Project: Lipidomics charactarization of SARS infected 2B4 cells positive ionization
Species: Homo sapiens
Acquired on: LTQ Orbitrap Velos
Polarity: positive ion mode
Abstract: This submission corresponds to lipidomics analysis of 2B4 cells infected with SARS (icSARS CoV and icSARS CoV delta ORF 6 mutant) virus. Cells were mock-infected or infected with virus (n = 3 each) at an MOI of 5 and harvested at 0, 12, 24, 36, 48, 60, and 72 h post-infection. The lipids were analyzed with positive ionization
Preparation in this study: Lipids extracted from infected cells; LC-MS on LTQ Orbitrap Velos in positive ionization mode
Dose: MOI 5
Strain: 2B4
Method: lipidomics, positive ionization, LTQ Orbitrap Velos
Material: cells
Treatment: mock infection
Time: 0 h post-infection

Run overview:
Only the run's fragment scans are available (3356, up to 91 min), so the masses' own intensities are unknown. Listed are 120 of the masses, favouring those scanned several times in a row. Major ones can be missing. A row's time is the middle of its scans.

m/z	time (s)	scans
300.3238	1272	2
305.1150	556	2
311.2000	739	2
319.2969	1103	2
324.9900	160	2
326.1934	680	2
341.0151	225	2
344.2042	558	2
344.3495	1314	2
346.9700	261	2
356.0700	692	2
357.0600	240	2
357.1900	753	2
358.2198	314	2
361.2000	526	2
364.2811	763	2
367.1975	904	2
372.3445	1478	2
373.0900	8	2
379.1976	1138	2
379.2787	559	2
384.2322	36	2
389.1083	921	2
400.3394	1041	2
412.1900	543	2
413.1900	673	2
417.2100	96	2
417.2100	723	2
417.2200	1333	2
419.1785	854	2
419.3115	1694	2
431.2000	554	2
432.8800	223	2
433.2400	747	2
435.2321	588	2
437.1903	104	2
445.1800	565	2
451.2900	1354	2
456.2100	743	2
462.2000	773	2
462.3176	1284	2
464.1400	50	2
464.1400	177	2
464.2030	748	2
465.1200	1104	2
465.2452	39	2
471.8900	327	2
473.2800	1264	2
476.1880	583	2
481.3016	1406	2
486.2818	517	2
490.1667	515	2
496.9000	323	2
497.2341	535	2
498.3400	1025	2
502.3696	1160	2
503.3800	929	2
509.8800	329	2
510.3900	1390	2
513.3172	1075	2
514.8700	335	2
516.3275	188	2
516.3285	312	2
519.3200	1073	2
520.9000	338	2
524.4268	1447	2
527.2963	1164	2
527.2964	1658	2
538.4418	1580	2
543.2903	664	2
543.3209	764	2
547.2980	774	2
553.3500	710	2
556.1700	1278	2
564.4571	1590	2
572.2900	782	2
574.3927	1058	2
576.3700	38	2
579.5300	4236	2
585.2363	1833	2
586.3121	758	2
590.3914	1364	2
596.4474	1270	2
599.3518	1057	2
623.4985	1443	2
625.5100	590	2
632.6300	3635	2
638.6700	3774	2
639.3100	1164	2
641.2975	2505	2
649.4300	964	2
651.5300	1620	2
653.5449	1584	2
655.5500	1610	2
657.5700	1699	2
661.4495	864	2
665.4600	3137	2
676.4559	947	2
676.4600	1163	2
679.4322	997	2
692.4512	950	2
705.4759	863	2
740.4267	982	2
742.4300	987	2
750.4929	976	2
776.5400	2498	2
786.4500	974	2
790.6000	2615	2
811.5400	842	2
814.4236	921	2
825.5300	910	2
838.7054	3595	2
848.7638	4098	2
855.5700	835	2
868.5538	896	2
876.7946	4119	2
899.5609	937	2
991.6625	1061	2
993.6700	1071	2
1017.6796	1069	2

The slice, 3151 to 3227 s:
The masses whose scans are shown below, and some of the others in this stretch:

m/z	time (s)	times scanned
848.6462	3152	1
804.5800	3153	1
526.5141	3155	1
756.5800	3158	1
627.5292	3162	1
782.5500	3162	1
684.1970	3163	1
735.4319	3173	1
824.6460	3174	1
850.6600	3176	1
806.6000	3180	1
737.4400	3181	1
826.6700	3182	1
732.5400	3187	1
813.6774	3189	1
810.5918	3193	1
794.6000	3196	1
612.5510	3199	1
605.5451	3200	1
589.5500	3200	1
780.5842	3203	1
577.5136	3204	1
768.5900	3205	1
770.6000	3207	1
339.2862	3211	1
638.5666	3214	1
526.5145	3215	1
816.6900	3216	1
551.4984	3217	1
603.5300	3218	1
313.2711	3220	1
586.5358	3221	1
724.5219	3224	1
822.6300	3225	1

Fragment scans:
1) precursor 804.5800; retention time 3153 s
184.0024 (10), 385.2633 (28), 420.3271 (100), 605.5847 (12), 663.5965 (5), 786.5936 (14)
Best ion formula, uncertain: C47H83NO7P+. A better scan would help confirm this.

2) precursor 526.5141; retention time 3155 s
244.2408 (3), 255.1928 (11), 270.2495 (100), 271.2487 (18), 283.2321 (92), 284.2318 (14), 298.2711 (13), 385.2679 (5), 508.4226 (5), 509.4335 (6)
The ion is C33H68NO3+. A better scan would help confirm this.

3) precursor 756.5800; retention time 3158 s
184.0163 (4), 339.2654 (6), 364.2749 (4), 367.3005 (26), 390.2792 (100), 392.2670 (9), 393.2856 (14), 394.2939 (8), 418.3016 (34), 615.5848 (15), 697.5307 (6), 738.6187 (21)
Best ion formula, uncertain: C43H83NO7P+. A better scan would help confirm this.

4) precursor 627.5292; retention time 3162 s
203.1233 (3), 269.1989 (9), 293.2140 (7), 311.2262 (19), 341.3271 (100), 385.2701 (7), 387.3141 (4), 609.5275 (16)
The ion is C41H71O4+. A better scan would help confirm this. Much of the strong signal is not assigned to this ion.

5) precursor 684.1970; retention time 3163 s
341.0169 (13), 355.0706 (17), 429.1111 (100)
Reads as siloxane background ion. A better scan would help confirm this.

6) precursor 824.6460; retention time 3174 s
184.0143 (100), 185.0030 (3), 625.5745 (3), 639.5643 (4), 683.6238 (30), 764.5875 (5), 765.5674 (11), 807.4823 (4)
Best ion formula, uncertain: C48H91NO7P+. A better scan would help confirm this.
Assigned peaks: 764.5875 = C45H83NO6P+; 184.0143 = C7H7NO3P+

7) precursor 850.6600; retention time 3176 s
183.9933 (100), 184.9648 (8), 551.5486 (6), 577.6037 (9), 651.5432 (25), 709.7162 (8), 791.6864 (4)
A weak lead: PC 42:3, C50H94NO8P, [M+H-H2O]+. A better scan would help confirm this.
Assigned peaks: 651.5432 = C40H76O4P+; 551.5486 = C40H71+

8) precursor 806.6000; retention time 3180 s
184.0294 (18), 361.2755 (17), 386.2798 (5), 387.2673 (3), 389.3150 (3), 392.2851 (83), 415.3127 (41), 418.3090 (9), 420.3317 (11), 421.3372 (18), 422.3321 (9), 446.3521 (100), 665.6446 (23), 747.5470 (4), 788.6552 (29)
Best ion formula, uncertain: C47H85NO7P+.

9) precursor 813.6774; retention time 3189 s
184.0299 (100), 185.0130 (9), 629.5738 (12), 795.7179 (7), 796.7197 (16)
Best ion formula, uncertain: C47H94N2O6P+. A better scan would help confirm this.

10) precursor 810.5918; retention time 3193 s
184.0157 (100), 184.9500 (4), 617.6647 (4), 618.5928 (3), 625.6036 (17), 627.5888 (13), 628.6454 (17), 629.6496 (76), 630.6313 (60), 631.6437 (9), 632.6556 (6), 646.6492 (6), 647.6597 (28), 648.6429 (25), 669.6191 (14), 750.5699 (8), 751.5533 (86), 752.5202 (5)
Best ion formula, uncertain: C46H85NO8P+. A better scan would help confirm this.

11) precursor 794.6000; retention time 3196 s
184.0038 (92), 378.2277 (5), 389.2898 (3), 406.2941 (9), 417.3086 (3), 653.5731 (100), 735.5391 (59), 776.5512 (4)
Best ion formula, uncertain: C46H85NO7P+. A better scan would help confirm this.

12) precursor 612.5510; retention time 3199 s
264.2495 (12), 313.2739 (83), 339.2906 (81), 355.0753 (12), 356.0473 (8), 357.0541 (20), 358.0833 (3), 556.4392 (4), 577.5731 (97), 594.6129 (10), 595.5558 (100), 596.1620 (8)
The ion is C37H74NO5+.

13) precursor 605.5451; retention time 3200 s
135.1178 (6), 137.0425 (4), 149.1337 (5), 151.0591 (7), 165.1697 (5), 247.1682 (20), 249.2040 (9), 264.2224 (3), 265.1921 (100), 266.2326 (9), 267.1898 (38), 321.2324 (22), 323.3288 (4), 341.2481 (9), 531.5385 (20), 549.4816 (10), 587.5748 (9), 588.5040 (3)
Ion C39H73O4+, likely [M+H-H2O]+ of C39H74O5; structure open.
Assigned peaks: 549.4816 = C35H65O4+; 265.1921 = C20H25+; 249.2040 = C13H29O4+; 247.1682 = C16H23O2+

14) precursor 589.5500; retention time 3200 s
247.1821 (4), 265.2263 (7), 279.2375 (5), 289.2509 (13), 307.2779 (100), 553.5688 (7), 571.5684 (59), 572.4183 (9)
The ion is C39H73O3+. A better scan would help confirm this. Much of the strong signal is not assigned to this ion.

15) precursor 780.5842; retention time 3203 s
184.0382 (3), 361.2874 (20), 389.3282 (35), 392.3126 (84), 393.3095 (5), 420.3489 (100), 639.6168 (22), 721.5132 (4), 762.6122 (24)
Best ion formula, uncertain: C45H83NO7P+.
Assigned peaks: 393.3095 = C21H46O4P+; 392.3126 = C24H42NO3+; 361.2874 = C27H37+

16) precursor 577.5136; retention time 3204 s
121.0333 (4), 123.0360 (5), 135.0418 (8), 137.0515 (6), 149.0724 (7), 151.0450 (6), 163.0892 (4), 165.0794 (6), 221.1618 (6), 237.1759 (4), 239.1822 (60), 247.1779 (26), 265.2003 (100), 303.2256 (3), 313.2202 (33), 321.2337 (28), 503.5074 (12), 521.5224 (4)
The ion is C37H69O4+. A better scan would help confirm this.

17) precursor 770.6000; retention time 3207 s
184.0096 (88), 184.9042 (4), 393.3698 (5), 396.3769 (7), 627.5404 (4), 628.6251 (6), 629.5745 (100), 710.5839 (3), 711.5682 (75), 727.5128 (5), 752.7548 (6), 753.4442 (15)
Best ion formula, uncertain: C44H85NO7P+.

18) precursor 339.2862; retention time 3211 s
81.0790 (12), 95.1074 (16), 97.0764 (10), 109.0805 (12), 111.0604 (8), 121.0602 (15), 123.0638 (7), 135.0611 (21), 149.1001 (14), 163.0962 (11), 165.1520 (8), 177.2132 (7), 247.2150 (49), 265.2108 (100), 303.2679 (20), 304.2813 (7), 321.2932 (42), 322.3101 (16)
Best ion formula, uncertain: C21H39O3+. A better scan would help confirm this. Much of the strong signal is not assigned to this ion.

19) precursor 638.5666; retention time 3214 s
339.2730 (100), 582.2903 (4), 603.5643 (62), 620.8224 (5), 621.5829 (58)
Best ion formula, uncertain: C39H76NO5+. A better scan would help confirm this.

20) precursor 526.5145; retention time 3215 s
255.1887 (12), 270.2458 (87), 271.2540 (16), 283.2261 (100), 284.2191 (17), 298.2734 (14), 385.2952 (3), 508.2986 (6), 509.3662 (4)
The ion is C33H68NO3+. A better scan would help confirm this.

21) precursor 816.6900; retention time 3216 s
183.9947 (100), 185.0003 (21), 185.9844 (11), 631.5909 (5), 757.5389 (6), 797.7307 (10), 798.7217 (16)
Best ion formula, uncertain: C51H92NO6+. The selected precursor is its M+2 isotope peak.

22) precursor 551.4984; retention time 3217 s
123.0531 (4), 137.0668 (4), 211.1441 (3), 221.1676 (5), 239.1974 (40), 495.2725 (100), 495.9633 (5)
The ion is C35H67O4+. A better scan would help confirm this.

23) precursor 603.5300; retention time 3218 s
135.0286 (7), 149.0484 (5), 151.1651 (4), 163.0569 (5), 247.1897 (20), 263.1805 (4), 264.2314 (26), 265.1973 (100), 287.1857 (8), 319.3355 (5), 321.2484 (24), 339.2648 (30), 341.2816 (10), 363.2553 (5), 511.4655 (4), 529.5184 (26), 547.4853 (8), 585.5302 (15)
Best ion formula, uncertain: C39H71O4+.

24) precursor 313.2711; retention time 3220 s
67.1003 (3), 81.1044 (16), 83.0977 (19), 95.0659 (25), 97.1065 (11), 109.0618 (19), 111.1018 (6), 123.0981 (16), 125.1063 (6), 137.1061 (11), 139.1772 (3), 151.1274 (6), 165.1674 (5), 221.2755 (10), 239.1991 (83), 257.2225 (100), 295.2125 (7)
Best ion formula, uncertain: C19H37O3+. A better scan would help confirm this. Much of the strong signal is not assigned to this ion.

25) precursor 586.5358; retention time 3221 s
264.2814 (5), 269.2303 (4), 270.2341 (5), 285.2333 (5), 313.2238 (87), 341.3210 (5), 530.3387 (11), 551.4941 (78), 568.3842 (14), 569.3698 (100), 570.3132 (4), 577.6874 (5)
Best ion formula, uncertain: C35H72NO5+.

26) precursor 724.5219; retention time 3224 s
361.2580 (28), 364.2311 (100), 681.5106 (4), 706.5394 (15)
Best ion formula, uncertain: C41H75NO7P+. A better scan would help confirm this.

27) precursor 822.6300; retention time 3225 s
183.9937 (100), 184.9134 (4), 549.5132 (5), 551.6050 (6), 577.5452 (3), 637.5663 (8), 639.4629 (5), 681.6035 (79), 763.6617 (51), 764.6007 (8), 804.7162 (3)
Best ion formula, uncertain: C48H89NO7P+.
Assigned peaks: 637.5663 = C47H73+

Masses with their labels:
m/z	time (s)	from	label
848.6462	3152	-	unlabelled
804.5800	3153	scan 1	tentatively C47H83NO7P+
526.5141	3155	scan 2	probably C33H68NO3+
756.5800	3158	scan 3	tentatively C43H83NO7P+
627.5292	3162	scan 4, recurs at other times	probably C41H71O4+ (the spectrum may be mixed) (perhaps background, or a peak's tail)
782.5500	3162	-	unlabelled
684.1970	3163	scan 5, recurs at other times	probably a siloxane background ion (perhaps background, or a peak's tail)
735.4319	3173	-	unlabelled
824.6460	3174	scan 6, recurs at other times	tentatively C48H91NO7P+ (perhaps background, or a peak's tail)
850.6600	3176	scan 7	tentatively PC 42:3, C50H94NO8P [M+H-H2O]+
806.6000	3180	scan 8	tentatively C47H85NO7P+
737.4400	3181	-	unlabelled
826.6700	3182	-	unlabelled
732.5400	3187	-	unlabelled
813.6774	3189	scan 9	tentatively C47H94N2O6P+
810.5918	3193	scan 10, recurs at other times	tentatively C46H85NO8P+ (perhaps background, or a peak's tail)
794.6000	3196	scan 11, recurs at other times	tentatively C46H85NO7P+ (perhaps background, or a peak's tail)
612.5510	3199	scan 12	probably C37H74NO5+
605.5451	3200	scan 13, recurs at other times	probably C39H74O5 [M+H-H2O]+ (perhaps background, or a peak's tail)
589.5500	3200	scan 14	probably C39H73O3+ (the spectrum may be mixed)
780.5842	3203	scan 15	tentatively C45H83NO7P+
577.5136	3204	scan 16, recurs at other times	probably C37H69O4+ (perhaps background, or a peak's tail)
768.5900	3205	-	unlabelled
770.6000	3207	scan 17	tentatively C44H85NO7P+
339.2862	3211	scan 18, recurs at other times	tentatively C21H39O3+ (the spectrum may be mixed) (perhaps background, or a peak's tail)
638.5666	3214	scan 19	tentatively C39H76NO5+
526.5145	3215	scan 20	probably C33H68NO3+
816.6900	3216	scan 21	perhaps an isotope peak of C51H92NO6+
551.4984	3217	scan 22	probably C35H67O4+
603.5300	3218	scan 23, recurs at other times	tentatively C39H71O4+ (perhaps background, or a peak's tail)
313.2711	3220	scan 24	tentatively C19H37O3+ (the spectrum may be mixed)
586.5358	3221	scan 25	tentatively C35H72NO5+
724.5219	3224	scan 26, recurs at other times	tentatively C41H75NO7P+ (perhaps background, or a peak's tail)
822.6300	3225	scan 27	tentatively C48H89NO7P+